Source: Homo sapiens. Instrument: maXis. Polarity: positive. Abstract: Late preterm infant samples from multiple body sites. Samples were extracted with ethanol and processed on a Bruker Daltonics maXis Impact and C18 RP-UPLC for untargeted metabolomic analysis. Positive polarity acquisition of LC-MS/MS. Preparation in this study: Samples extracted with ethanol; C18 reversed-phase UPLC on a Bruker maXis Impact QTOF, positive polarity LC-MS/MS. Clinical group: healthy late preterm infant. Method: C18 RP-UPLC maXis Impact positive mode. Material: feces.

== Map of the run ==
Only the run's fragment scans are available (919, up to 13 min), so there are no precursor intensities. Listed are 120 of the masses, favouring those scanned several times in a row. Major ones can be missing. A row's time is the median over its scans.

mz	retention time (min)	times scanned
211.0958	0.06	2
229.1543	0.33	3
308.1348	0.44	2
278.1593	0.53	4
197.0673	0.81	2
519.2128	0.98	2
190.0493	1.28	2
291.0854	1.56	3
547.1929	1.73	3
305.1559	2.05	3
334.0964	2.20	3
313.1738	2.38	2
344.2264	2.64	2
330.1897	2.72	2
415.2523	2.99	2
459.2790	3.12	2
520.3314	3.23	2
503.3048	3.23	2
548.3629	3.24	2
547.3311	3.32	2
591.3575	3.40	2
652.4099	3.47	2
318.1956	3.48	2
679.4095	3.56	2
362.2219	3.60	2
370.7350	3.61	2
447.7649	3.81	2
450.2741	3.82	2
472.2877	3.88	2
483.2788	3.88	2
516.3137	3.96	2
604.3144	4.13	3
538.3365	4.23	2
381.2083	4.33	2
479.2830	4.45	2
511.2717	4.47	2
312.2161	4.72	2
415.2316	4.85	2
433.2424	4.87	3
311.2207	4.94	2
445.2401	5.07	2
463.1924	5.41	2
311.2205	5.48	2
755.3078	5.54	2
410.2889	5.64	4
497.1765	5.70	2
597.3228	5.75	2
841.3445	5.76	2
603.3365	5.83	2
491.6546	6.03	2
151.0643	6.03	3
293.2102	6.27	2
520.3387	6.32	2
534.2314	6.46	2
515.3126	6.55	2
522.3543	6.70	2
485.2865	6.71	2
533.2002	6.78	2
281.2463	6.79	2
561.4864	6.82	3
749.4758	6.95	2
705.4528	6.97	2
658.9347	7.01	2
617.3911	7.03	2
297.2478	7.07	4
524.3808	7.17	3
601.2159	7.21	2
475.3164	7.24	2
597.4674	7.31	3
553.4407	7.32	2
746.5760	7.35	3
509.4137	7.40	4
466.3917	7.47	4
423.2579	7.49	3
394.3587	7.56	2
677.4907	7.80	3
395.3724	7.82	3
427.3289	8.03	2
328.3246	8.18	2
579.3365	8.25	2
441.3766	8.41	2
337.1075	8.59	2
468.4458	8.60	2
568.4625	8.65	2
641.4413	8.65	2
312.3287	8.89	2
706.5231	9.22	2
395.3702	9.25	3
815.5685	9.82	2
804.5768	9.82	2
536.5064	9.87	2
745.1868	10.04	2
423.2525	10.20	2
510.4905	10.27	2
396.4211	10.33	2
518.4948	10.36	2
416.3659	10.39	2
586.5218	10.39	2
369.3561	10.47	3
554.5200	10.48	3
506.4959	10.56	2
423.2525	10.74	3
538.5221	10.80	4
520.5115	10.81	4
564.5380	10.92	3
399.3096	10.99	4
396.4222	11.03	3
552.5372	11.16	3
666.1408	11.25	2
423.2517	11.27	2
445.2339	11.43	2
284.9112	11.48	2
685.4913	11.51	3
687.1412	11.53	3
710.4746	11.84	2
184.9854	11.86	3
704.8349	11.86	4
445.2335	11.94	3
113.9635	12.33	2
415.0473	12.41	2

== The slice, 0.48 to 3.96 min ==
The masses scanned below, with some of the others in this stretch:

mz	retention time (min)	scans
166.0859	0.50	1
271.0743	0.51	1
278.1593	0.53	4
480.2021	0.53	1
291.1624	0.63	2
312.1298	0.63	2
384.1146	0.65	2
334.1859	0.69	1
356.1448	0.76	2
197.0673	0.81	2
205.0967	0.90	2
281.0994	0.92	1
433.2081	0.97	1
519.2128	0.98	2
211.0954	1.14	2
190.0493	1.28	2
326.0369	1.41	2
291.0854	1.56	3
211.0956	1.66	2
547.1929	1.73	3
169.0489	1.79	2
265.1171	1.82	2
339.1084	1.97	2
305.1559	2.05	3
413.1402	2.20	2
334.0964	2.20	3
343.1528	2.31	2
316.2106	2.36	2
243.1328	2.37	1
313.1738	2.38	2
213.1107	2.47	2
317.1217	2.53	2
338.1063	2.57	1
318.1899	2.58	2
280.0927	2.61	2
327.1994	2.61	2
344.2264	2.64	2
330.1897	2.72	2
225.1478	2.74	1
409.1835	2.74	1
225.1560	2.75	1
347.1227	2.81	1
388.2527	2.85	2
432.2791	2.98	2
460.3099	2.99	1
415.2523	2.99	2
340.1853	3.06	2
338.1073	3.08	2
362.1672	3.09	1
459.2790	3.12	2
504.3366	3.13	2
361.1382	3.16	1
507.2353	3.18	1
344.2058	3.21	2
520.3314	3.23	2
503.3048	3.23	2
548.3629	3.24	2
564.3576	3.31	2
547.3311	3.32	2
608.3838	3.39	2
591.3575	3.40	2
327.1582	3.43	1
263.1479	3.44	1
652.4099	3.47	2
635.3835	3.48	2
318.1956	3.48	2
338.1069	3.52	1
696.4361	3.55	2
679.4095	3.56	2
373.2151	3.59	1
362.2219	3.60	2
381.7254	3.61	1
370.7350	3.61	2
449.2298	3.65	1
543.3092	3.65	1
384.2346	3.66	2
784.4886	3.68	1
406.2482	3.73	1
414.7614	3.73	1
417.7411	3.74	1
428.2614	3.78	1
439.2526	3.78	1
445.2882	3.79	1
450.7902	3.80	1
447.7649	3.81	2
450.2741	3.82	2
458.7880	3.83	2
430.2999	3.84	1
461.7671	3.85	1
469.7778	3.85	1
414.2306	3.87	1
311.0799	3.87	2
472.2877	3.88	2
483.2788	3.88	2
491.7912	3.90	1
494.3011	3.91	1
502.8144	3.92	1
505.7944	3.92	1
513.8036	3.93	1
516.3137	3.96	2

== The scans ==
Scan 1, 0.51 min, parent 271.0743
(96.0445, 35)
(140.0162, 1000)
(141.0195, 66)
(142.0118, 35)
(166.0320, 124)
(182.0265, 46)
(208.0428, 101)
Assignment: [M+H]+ of C11H14N2O4S, probably 3-(Cystein-S-yl)paracetamol, CC(=O)Nc1ccc(O)c(SCC(N)C(=O)O)c1. Likely class: Carboxylic acids and derivatives.
Ranked candidates for C11H14N2O4S [M+H]+:
- 75% 3-(Cystein-S-yl)paracetamol, CC(=O)Nc1ccc(O)c(SCC(N)C(=O)O)c1
- 25% other
Assigned peaks:
- 140.0162 C6H6NOS+
- 166.0320 C8H8NOS+
- 182.0265 C8H8NO2S+ (piece *Sc1cc(NC(C)=O)ccc1O)
- 208.0428 C10H10NO2S+ (CH5NO2 lost)

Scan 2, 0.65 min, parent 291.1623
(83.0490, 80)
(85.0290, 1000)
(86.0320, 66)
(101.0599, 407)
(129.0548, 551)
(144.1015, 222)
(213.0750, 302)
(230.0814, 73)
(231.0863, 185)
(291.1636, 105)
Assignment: Low-mass fragments fit 129.0548 C6H9O3+, 101.0599 C5H9O2+, 85.0290 C4H5O2+, 83.0490 C5H7O+.

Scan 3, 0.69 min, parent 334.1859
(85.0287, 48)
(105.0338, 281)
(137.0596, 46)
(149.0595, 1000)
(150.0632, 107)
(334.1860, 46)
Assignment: Best ion formula, uncertain: C15H28NO7+. This spectrum alone may not be enough to confirm it.
Assigned peaks:
- 85.0287 C4H5O2+
- 105.0338 C7H5O+
- 137.0596 C8H9O2+
- 149.0595 C9H9O2+
- 334.1860 precursor

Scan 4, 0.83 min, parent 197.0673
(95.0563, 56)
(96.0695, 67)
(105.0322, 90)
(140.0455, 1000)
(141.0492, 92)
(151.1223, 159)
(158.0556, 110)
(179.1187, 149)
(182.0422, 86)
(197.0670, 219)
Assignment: Likely formula C7H8N4O3 ([M+H]+, ion C7H9N4O3+). Likely class: Imidazopyrimidines. A better scan would help confirm this.
Ranked candidates for C7H8N4O3 [M+H]+:
- 41% 1,7-dimethyluric acid, Cn1c(=O)[nH]c2[nH]c(=O)n(C)c2c1=O
- 5% COc1nc2[nH]c(O)nc2c(=O)n1C (in silico)
- 4% 1,9-dimethyluric acid, Cn1c(=O)[nH]c2c([nH]c(=O)n2C)c1=O
- 50% other
Assigned peaks:
- 140.0455 C5H6N3O2+ (C2H3NO lost)
- 158.0556 C5H8N3O3+ (C2HN lost)
- 197.0670 precursor

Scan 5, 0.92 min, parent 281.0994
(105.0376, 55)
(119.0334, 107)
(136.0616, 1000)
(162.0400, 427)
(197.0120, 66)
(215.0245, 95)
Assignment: Tentatively 3-hydroxy-2-(7H-purin-6-ylcarbamoylamino)butanoic acid, CC(O)C(NC(=O)Nc1ncnc2nc[nH]c12)C(=O)O (C10H12N6O4, [M+H]+).
Ranked candidates for C10H12N6O4 [M+H]+:
- 64% 3-hydroxy-2-(7H-purin-6-ylcarbamoylamino)butanoic acid, CC(O)C(NC(=O)Nc1ncnc2nc[nH]c12)C(=O)O
- 36% other
Assigned peaks:
- 119.0334 C4H7O4+
- 136.0616 C5H6N5+
- 162.0400 C6H4N5O+

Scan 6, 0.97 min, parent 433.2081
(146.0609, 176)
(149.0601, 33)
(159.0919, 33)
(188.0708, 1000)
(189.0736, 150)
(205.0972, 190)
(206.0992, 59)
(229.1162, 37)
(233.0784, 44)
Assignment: Likely formula C21H28N4O6 ([M+H]+, ion C21H29N4O6+).
Assigned peaks:
- 188.0708 C11H10NO2+
- 205.0972 C11H13N2O2+

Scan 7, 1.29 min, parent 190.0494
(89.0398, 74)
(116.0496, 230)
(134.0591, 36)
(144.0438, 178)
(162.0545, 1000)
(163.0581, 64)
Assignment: Neutral formula C10H7NO3 ([M+H]+); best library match Kynurenic acid, SMILES O=C(O)c1cc(=O)c2ccccc2[nH]1.
Assigned peaks:
- 116.0496 C8H6N+ (C2H2O3 lost)
- 134.0591 C8H8NO+ (C2O2 lost)
- 144.0438 C9H6NO+ (CH2O2 lost)
- 162.0545 C9H8NO2+ (CO lost)

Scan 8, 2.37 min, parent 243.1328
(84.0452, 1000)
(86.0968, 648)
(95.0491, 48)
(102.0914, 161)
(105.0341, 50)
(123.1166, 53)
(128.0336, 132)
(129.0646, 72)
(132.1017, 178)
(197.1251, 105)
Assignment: Composition C11H19N2O4+; not identified further. Likely class: Carboxylic acids and derivatives.
Assigned peaks:
- 84.0452 C4H6NO+
- 86.0968 C5H12N+
- 95.0491 C6H7O+
- 102.0914 C5H12NO+
- 105.0341 C7H5O+
- 123.1166 C9H15+
- 128.0336 C5H6NO3+
- 132.1017 C6H14NO2+

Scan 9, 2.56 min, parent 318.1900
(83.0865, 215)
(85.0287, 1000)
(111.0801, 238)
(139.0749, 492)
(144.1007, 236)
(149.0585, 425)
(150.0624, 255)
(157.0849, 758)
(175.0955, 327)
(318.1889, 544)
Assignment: CAR 8:1;O2, C15H27NO6, [M+H]+; acylcarnitine by its class-specific fragments. Only the carbons, unsaturation and extra oxygens of the chain are known.
Assigned peaks:
- 85.0287 C4H5O2+
- 111.0801 C7H11O+
- 139.0749 C8H11O2+
- 144.1007 C7H14NO2+
- 149.0585 C9H9O2+
- 157.0849 C8H13O3+
- 175.0955 C8H15O4+
- 318.1889 precursor

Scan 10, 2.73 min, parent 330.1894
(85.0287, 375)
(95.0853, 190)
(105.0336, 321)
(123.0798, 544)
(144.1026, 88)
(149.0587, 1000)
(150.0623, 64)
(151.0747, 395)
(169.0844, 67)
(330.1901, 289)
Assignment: Composition C16H28NO6+; not identified further.
Assigned peaks:
- 85.0287 C4H5O2+
- 95.0853 C7H11+
- 105.0336 C7H5O+
- 123.0798 C8H11O+
- 144.1026 C7H14NO2+
- 149.0587 C9H9O2+
- 151.0747 C9H11O2+
- 330.1901 precursor

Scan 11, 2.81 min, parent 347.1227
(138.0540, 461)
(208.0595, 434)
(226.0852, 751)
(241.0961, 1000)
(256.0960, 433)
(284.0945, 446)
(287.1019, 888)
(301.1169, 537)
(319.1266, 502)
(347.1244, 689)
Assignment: Likely formula C17H18N2O6 ([M+H]+, ion C17H19N2O6+).
Assigned peaks:
- 138.0540 C7H8NO2+
- 208.0595 C10H10NO4+
- 226.0852 C14H12NO2+
- 241.0961 C14H13N2O2+
- 256.0960 C15H14NO3+ (C2H5NO3 lost)
- 287.1019 C15H15N2O4+ (C2H4O2 lost)
- 301.1169 C16H17N2O4+ (CH2O2 lost)
- 347.1244 precursor

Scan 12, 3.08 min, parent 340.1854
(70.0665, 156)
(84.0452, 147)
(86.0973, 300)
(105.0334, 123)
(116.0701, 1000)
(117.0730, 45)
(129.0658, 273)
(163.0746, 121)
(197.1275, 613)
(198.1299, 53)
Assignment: [M+H]+ of C16H25N3O5; a weak lead is CCC(C)C(NC(=O)C1CCC(=O)N1)C(=O)N1CCCC1C(=O)O or something close to it.
Assigned peaks:
- 84.0452 C4H6NO+
- 105.0334 C7H5O+
- 116.0701 C5H10NO2+
- 129.0658 C5H9N2O2+
- 163.0746 C10H11O2+
- 197.1275 C10H17N2O2+

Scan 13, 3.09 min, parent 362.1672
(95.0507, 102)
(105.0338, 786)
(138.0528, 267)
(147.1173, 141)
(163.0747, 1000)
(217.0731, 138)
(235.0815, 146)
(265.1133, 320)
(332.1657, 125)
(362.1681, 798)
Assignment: Appears at about the same time as scan 12, and together they fit one molecule, C16H25N3O5, as [M+H]+ there and [M+Na]+ here. That would make the ion C16H25N3NaO5+.
Assigned peaks:
- 105.0338 C7H5O+
- 138.0528 C5H9NNaO2+
- 147.1173 C11H15+
- 163.0747 C10H11O2+
- 235.0815 C10H14NNaO4+•
- 362.1681 precursor

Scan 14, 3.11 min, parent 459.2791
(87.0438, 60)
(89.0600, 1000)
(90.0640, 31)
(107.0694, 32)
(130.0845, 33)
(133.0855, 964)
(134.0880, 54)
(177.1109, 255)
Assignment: C20H42O11, [M+H]+: decaethylene glycol or an isomer (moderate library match). OCCOCCOCCOCCOCCOCCOCCOCCOCCOCCO.
Assigned peaks:
- 87.0438 C4H7O2+
- 89.0600 C4H9O2+
- 107.0694 C4H11O3+
- 133.0855 C6H13O3+
- 177.1109 C8H17O4+

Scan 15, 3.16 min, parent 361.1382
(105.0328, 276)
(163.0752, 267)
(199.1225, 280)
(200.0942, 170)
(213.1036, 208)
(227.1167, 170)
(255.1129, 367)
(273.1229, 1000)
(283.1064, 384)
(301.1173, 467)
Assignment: Likely formula C18H20N2O6 ([M+H]+, ion C18H21N2O6+).
Assigned peaks:
- 105.0328 C7H5O+
- 163.0752 C10H11O2+
- 199.1225 C13H15N2+
- 200.0942 C12H12N2O+•
- 227.1167 C14H15N2O+
- 255.1129 C15H15N2O2+
- 273.1229 C15H17N2O3+ (C3H4O3 lost)
- 283.1064 C16H15N2O3+ (C2H6O3 lost)
- 301.1173 C16H17N2O4+ (C2H4O2 lost)

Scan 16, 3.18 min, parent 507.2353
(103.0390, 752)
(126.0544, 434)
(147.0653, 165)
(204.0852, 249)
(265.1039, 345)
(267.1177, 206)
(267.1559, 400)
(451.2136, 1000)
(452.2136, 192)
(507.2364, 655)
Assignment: Low-mass fragments fit 103.0390 C4H7O3+.

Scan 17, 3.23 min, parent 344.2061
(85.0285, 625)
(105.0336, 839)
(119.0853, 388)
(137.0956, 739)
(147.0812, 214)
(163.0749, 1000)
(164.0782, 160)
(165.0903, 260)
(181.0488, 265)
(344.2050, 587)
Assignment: acylcarnitine; CAR 10:2;O2; C17H29NO6; [M+H]+. Only the carbons, unsaturation and extra oxygens of the chain are known.
Assigned peaks:
- 85.0285 C4H5O2+
- 105.0336 C7H5O+
- 119.0853 C9H11+
- 137.0956 C9H13O+
- 163.0749 C10H11O2+
- 165.0903 C10H13O2+
- 181.0488 C9H9O4+
- 344.2050 precursor

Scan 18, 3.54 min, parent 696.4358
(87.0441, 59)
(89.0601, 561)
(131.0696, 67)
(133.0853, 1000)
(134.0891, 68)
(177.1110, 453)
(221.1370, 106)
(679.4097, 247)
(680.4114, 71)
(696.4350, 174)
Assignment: [M+NH4]+ of C30H62O16, probably HO-PEG15-OH, OCCOCCOCCOCCOCCOCCOCCOCCOCCOCCOCCOCCOCCOCCOCCO. Likely class: Organooxygen compounds.
Ranked candidates for C30H62O16 [M+NH4]+:
- 76% HO-PEG15-OH, OCCOCCOCCOCCOCCOCCOCCOCCOCCOCCOCCOCCOCCOCCOCCO
- 24% other
Assigned peaks:
- 87.0441 C4H7O2+
- 89.0601 C4H9O2+ (piece *CCOCCO)
- 131.0696 C6H11O3+
- 133.0853 C6H13O3+ (piece *CCOCCOCCO)
- 177.1110 C8H17O4+ (piece *CCOCCOCCOCCO)
- 221.1370 C10H21O5+ (piece *CCOCCOCCOCCOCCO)
- 679.4097 C30H63O16+ (NH3 lost)
- 696.4350 precursor

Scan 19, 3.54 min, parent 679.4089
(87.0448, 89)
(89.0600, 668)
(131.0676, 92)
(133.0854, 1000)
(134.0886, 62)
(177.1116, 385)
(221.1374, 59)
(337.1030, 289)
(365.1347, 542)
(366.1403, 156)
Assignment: Appears at about the same time as scan 18, and together they fit one molecule, C30H62O16, as [M+NH4]+ there and [M+H]+ here. Tentatively HO-PEG15-OH, OCCOCCOCCOCCOCCOCCOCCOCCOCCOCCOCCOCCOCCOCCOCCO (C30H62O16, [M+H]+). Likely class: Organooxygen compounds.
Ranked candidates for C30H62O16 [M+H]+:
- 60% HO-PEG15-OH, OCCOCCOCCOCCOCCOCCOCCOCCOCCOCCOCCOCCOCCOCCOCCO
- 40% other
Assigned peaks:
- 87.0448 C4H7O2+
- 89.0600 C4H9O2+
- 133.0854 C6H13O3+
- 177.1116 C8H17O4+
- 221.1374 C10H21O5+

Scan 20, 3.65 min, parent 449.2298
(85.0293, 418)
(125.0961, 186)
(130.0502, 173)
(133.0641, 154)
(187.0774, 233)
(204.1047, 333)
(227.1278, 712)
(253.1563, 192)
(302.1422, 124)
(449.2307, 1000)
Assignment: Low-mass fragments fit 130.0502 C5H8NO3+, 125.0961 C8H13O+.

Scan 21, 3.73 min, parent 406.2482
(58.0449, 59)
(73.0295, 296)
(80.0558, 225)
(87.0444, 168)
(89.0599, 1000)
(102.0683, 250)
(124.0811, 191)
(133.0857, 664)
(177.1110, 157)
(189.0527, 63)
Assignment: Low-mass fragments fit 133.0857 C6H13O3+, 89.0599 C4H9O2+, 87.0444 C4H7O2+. Often a marker: 133.0857 (polyethylene glycol unit), 89.0599 (polyethylene glycol unit); isomers are possible.

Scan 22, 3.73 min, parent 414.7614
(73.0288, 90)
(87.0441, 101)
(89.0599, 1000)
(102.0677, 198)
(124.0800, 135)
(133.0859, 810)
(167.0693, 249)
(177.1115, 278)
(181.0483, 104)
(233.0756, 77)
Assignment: Low-mass fragments fit 133.0859 C6H13O3+, 89.0599 C4H9O2+, 87.0441 C4H7O2+, 73.0288 C3H5O2+. Often a marker: 133.0859 (polyethylene glycol unit), 89.0599 (polyethylene glycol unit); isomers are possible.

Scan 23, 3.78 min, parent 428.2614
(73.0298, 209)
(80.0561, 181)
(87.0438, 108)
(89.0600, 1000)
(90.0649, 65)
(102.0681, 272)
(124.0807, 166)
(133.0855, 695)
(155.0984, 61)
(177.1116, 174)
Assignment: Candidate ion formulas, none certain: C22H38NO7+ 0.08. Low-mass fragments fit 133.0855 C6H13O3+, 89.0600 C4H9O2+, 87.0438 C4H7O2+. Often a marker: 133.0855 (polyethylene glycol unit), 89.0600 (polyethylene glycol unit); isomers are possible.

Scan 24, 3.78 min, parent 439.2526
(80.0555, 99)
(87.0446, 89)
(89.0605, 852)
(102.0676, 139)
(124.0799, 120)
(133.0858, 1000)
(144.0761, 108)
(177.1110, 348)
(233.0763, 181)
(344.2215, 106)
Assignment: Low-mass fragments fit 144.0761 C5H10N3O2+, 133.0858 C6H13O3+, 87.0446 C4H7O2+. Often a marker: 133.0858 (polyethylene glycol unit); isomers are possible.

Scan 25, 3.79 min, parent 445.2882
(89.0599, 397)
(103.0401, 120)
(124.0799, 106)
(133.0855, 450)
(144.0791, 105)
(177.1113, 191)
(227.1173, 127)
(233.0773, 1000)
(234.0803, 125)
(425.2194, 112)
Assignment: Low-mass fragments fit 133.0855 C6H13O3+, 89.0599 C4H9O2+. Often a marker: 133.0855 (polyethylene glycol unit), 89.0599 (polyethylene glycol unit); isomers are possible.

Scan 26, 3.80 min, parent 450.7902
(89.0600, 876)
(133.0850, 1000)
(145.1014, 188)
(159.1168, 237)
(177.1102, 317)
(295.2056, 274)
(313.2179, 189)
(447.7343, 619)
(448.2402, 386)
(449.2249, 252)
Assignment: Low-mass fragments fit 159.1168 C12H15+, 145.1014 C11H13+, 89.0600 C4H9O2+. Often a marker: 89.0600 (polyethylene glycol unit); isomers are possible.

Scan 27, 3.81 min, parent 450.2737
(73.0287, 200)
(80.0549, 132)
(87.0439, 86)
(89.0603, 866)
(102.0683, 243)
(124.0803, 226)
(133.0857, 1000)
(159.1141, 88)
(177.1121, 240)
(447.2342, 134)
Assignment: Low-mass fragments fit 133.0857 C6H13O3+, 89.0603 C4H9O2+, 87.0439 C4H7O2+, 73.0287 C3H5O2+. Often a marker: 133.0857 (polyethylene glycol unit), 89.0603 (polyethylene glycol unit); isomers are possible.

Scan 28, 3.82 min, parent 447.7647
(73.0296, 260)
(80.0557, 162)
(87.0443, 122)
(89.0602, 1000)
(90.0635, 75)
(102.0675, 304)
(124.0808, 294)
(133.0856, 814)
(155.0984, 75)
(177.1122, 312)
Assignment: Low-mass fragments fit 133.0856 C6H13O3+, 89.0602 C4H9O2+, 87.0443 C4H7O2+. Often a marker: 133.0856 (polyethylene glycol unit), 89.0602 (polyethylene glycol unit); isomers are possible.

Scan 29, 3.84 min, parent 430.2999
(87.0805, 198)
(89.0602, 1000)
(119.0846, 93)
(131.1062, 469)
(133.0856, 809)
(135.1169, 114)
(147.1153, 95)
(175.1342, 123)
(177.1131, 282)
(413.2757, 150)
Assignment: Tentatively CCCOCCOCCOCCOCCOCCOCCOCCOCCO (C19H40O9, [M+NH4]+).
Ranked candidates for C19H40O9 [M+NH4]+:
- 51% CCCOCCOCCOCCOCCOCCOCCOCCOCCO
- 7% CC(C)OCCOCCOCCOCCOCCOCCOCCOCCO
- 42% other
Assigned peaks:
- 87.0805 C5H11O+
- 89.0602 C4H9O2+
- 119.0846 C9H11+
- 131.1062 C7H15O2+
- 133.0856 C6H13O3+
- 135.1169 C10H15+

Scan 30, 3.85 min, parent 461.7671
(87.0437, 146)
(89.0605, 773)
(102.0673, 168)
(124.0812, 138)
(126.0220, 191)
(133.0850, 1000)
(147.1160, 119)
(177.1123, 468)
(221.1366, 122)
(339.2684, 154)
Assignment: Low-mass fragments fit 147.1160 C11H15+, 87.0437 C4H7O2+.

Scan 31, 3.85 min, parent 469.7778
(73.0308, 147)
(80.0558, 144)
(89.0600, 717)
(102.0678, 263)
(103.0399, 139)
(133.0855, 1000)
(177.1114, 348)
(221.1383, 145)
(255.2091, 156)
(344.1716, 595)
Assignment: Low-mass fragments fit 133.0855 C6H13O3+, 89.0600 C4H9O2+. Often a marker: 133.0855 (polyethylene glycol unit), 89.0600 (polyethylene glycol unit); isomers are possible.

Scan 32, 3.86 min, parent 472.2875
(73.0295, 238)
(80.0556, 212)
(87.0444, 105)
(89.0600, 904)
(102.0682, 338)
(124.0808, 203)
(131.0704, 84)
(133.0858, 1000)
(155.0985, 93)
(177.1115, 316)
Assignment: Best ion formula, uncertain: C24H42NO8+. A better scan would help confirm this.
Assigned peaks:
- 87.0444 C4H7O2+
- 89.0600 C4H9O2+
- 131.0704 C6H11O3+
- 133.0858 C6H13O3+
- 177.1115 C8H17O4+

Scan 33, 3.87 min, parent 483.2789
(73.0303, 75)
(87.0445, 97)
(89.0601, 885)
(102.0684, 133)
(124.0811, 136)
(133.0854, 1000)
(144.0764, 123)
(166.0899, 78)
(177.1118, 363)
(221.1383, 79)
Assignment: Low-mass fragments fit 144.0764 C5H10N3O2+, 89.0601 C4H9O2+, 87.0445 C4H7O2+. Often a marker: 89.0601 (polyethylene glycol unit); isomers are possible.

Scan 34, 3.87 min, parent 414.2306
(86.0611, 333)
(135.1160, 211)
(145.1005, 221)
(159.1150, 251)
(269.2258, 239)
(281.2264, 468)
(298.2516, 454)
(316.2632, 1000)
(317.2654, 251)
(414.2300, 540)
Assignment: Low-mass fragments fit 145.1005 C11H13+, 135.1160 C10H15+.

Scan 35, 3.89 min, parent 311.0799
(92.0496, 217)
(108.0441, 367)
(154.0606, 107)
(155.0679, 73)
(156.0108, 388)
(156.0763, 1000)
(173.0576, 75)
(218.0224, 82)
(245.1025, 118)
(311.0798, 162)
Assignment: [M+H]+ of C12H14N4O4S, probably Sulfadimethoxine, COc1cc(NS(=O)(=O)c2ccc(N)cc2)nc(OC)n1.
Ranked candidates for C12H14N4O4S [M+H]+:
- 79% Sulfadimethoxine, COc1cc(NS(=O)(=O)c2ccc(N)cc2)nc(OC)n1
- 9% sulphamoprine, COc1cc(OC)nc(NS(=O)(=O)c2ccc(N)cc2)n1
- 5% Sulfadoxine, COc1ncnc(NS(=O)(=O)c2ccc(N)cc2)c1OC
- 7% other
Assigned peaks:
- 92.0496 C6H6N+ (piece *c1ccc(N)cc1)
- 108.0441 C6H6NO+
- 154.0606 C6H8N3O2+ (piece *Nc1cc(OC)nc(OC)n1)
- 156.0108 C6H6NO2S+ (piece *S(=O)(=O)c1ccc(N)cc1)
- 156.0763 C6H10N3O2+ (piece *Nc1cc(OC)nc(OC)n1)
- 218.0224 C6H8N3O4S+ (piece *S(=O)(=O)Nc1cc(OC)nc(OC)n1)
- 245.1025 C12H13N4O2+ (H2O2S lost)
- 311.0798 precursor

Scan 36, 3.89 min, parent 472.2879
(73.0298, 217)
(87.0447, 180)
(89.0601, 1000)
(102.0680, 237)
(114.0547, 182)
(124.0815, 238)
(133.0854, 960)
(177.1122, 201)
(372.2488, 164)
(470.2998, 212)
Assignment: Best ion formula, uncertain: C24H42NO8+. A better scan would help confirm this.
Assigned peaks:
- 87.0447 C4H7O2+
- 89.0601 C4H9O2+
- 114.0547 C5H8NO2+
- 133.0854 C6H13O3+
- 177.1122 C8H17O4+

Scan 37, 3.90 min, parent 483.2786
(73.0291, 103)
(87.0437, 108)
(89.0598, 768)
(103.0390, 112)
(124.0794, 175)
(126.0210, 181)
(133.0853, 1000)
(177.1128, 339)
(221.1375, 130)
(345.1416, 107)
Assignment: Low-mass fragments fit 103.0390 C4H7O3+, 89.0598 C4H9O2+, 87.0437 C4H7O2+. Often a marker: 89.0598 (polyethylene glycol unit); isomers are possible.

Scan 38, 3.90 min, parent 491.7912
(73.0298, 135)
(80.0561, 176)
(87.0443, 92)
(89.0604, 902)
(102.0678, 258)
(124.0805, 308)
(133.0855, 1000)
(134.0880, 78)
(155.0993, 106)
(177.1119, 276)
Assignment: Low-mass fragments fit 133.0855 C6H13O3+, 87.0443 C4H7O2+. Often a marker: 133.0855 (polyethylene glycol unit); isomers are possible.

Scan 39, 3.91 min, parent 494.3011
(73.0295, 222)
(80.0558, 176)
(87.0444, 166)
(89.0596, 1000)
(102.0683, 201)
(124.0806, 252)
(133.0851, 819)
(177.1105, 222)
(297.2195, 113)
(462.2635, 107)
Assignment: Low-mass fragments fit 89.0596 C4H9O2+, 87.0444 C4H7O2+. Often a marker: 89.0596 (polyethylene glycol unit); isomers are possible.

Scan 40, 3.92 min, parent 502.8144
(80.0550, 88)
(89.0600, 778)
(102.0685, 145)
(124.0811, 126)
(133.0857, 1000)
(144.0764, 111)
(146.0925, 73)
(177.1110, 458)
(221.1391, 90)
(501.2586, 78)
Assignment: Low-mass fragments fit 144.0764 C5H10N3O2+, 133.0857 C6H13O3+, 89.0600 C4H9O2+. Often a marker: 133.0857 (polyethylene glycol unit), 89.0600 (polyethylene glycol unit); isomers are possible.

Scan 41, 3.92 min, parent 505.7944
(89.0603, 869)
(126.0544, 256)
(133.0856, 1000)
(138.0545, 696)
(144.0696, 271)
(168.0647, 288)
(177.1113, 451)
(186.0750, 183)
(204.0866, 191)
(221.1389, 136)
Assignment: Low-mass fragments fit 133.0856 C6H13O3+. Often a marker: 133.0856 (polyethylene glycol unit); isomers are possible.

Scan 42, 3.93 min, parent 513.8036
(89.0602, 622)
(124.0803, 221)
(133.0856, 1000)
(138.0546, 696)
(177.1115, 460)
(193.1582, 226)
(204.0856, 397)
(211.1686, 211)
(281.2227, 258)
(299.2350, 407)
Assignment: Low-mass fragments fit 138.0546 C7H8NO2+, 133.0856 C6H13O3+, 89.0602 C4H9O2+. Often a marker: 133.0856 (polyethylene glycol unit), 89.0602 (polyethylene glycol unit); isomers are possible.

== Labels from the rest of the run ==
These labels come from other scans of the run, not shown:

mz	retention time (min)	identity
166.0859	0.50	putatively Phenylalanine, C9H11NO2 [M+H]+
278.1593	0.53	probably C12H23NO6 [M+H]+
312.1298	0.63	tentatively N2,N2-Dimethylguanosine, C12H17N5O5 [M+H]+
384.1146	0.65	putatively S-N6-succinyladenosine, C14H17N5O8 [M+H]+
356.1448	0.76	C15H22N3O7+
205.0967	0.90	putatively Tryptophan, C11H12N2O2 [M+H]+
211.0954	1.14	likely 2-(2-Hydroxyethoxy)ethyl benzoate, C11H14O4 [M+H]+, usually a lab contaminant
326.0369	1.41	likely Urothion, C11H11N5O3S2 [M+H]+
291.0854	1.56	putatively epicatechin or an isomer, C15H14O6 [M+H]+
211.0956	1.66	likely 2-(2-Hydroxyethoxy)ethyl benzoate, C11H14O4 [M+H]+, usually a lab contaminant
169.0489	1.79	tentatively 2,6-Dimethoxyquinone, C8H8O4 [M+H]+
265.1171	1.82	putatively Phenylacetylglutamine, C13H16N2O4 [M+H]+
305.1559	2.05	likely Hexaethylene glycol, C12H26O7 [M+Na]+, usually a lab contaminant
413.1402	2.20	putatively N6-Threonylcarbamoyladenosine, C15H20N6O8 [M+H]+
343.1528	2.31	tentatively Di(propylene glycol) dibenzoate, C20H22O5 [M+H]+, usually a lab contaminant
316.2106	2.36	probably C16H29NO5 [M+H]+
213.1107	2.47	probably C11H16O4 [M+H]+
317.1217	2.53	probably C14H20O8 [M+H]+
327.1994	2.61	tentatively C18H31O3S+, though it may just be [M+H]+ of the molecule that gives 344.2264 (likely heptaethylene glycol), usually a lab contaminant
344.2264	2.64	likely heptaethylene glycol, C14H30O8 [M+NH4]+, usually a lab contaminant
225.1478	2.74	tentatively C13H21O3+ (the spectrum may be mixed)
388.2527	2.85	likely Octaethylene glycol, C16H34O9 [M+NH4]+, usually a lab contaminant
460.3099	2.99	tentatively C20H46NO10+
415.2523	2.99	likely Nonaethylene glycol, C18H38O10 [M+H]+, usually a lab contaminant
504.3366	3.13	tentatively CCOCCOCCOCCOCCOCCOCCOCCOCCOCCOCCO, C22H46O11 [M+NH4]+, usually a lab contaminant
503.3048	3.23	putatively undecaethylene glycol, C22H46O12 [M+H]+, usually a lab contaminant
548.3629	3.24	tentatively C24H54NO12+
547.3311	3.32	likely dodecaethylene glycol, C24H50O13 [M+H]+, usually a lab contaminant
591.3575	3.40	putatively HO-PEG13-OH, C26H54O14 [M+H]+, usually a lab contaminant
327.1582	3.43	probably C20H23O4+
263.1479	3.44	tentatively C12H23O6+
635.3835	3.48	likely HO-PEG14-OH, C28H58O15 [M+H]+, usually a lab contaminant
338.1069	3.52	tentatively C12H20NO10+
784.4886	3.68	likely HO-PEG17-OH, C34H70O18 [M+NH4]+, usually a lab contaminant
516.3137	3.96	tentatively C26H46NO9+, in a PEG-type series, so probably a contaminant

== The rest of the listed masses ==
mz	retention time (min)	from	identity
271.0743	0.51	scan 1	likely 3-(Cystein-S-yl)paracetamol, C11H14N2O4S [M+H]+
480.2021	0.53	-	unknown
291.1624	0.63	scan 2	unknown
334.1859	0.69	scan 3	tentatively C15H28NO7+
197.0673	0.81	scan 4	probably C7H8N4O3 [M+H]+
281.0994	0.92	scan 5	tentatively 3-hydroxy-2-(7H-purin-6-ylcarbamoylamino)butanoic acid, C10H12N6O4 [M+H]+
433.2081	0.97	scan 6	probably C21H28N4O6 [M+H]+
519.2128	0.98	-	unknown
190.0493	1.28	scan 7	putatively Kynurenic acid, C10H7NO3 [M+H]+
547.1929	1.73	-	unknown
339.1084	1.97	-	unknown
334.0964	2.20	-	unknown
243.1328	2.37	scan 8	C11H19N2O4+
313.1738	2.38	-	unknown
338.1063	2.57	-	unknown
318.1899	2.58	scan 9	CAR 8:1;O2, C15H27NO6 [M+H]+
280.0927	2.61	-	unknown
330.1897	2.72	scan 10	C16H28NO6+
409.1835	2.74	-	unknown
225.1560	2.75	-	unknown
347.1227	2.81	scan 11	probably C17H18N2O6 [M+H]+
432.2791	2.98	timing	probably [M+NH4]+ of the molecule that gives 415.2523 (likely Nonaethylene glycol), usually a lab contaminant
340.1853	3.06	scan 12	tentatively CCC(C)C(NC(=O)C1CCC(=O)N1)C(=O)N1CCCC1C(=O)O or an isomer, C16H25N3O5 [M+H]+
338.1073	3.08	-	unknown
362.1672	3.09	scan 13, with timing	probably [M+Na]+ of the molecule that gives 340.1853 (tentatively CCC(C)C(NC(=O)C1CCC(=O)N1)C(=O)N1CCCC1C(=O)O or an isomer)
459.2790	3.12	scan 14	tentatively decaethylene glycol or an isomer, C20H42O11 [M+H]+, usually a lab contaminant
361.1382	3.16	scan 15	probably C18H20N2O6 [M+H]+
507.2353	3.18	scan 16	unknown
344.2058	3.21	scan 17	CAR 10:2;O2, C17H29NO6 [M+H]+
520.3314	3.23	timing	probably [M+NH4]+ of the molecule that gives 503.3048 (putatively undecaethylene glycol), usually a lab contaminant
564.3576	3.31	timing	probably [M+NH4]+ of the molecule that gives 547.3311 (likely dodecaethylene glycol), usually a lab contaminant
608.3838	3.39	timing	probably [M+NH4]+ of the molecule that gives 591.3575 (putatively HO-PEG13-OH), usually a lab contaminant
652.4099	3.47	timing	probably [M+NH4]+ of the molecule that gives 635.3835 (likely HO-PEG14-OH), usually a lab contaminant
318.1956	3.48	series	probably an ethoxylated polymer, one of a series 44.026 Da apart in neutral mass
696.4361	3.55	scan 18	likely HO-PEG15-OH, C30H62O16 [M+NH4]+, usually a lab contaminant
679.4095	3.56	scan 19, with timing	probably [M+H]+ of the molecule that gives 696.4361 (likely HO-PEG15-OH), usually a lab contaminant
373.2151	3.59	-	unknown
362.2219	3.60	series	probably an ethoxylated polymer, one of a series 44.026 Da apart in neutral mass
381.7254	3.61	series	probably an ethoxylated polymer, one of a series 44.026 Da apart in neutral mass
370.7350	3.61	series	probably an ethoxylated polymer, one of a series 44.026 Da apart in neutral mass
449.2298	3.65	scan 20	unknown
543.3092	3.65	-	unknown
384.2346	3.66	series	probably an ethoxylated polymer, one of a series 44.026 Da apart in neutral mass
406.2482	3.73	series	probably an ethoxylated polymer, one of a series 44.026 Da apart in neutral mass
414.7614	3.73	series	probably an ethoxylated polymer, one of a series 44.026 Da apart in neutral mass
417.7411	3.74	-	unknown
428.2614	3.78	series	probably an ethoxylated polymer, one of a series 44.026 Da apart in neutral mass
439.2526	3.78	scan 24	unknown
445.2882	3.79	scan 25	unknown
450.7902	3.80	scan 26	unknown
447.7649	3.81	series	probably an ethoxylated polymer, one of a series 44.026 Da apart in neutral mass
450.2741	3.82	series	probably an ethoxylated polymer, one of a series 44.026 Da apart in neutral mass
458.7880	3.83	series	probably an ethoxylated polymer, one of a series 44.026 Da apart in neutral mass
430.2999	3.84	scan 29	tentatively CCCOCCOCCOCCOCCOCCOCCOCCOCCO, C19H40O9 [M+NH4]+, usually a lab contaminant
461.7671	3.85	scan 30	unknown
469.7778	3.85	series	probably an ethoxylated polymer, one of a series 44.026 Da apart in neutral mass
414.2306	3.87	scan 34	unknown
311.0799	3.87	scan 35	likely Sulfadimethoxine, C12H14N4O4S [M+H]+, often an added standard
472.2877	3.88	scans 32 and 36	tentatively C24H42NO8+, in a PEG-type series, so probably a contaminant
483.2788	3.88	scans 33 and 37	unknown
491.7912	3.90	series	probably an ethoxylated polymer, one of a series 44.026 Da apart in neutral mass
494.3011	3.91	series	probably an ethoxylated polymer, one of a series 44.026 Da apart in neutral mass
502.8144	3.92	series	probably an ethoxylated polymer, one of a series 44.026 Da apart in neutral mass
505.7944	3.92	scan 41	unknown
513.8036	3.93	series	probably an ethoxylated polymer, one of a series 44.026 Da apart in neutral mass

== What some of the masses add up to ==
- At 2.99 min, 2 masses probably come from one molecule, likely Nonaethylene glycol (C18H38O10), usually a lab contaminant: 415.2523 [M+H]+ and 432.2791 [M+NH4]+.
- At 3.06 min, 2 masses probably come from one molecule, tentatively CCC(C)C(NC(=O)C1CCC(=O)N1)C(=O)N1CCCC1C(=O)O or an isomer (C16H25N3O5): 340.1853 [M+H]+ and 362.1672 [M+Na]+.
- At 3.23 min, 2 masses probably come from one molecule, putatively undecaethylene glycol (C22H46O12), usually a lab contaminant: 503.3048 [M+H]+ and 520.3314 [M+NH4]+.
- At 3.32 min, 2 masses probably come from one molecule, likely dodecaethylene glycol (C24H50O13), usually a lab contaminant: 547.3311 [M+H]+ and 564.3576 [M+NH4]+.
- At 3.40 min, 2 masses probably come from one molecule, putatively HO-PEG13-OH (C26H54O14), usually a lab contaminant: 591.3575 [M+H]+ and 608.3838 [M+NH4]+.
- At 3.48 min, 2 masses probably come from one molecule, likely HO-PEG14-OH (C28H58O15), usually a lab contaminant: 635.3835 [M+H]+ and 652.4099 [M+NH4]+.
- At 3.55 min, 2 masses probably come from one molecule, likely HO-PEG15-OH (C30H62O16), usually a lab contaminant: 696.4361 [M+NH4]+ and 679.4095 [M+H]+.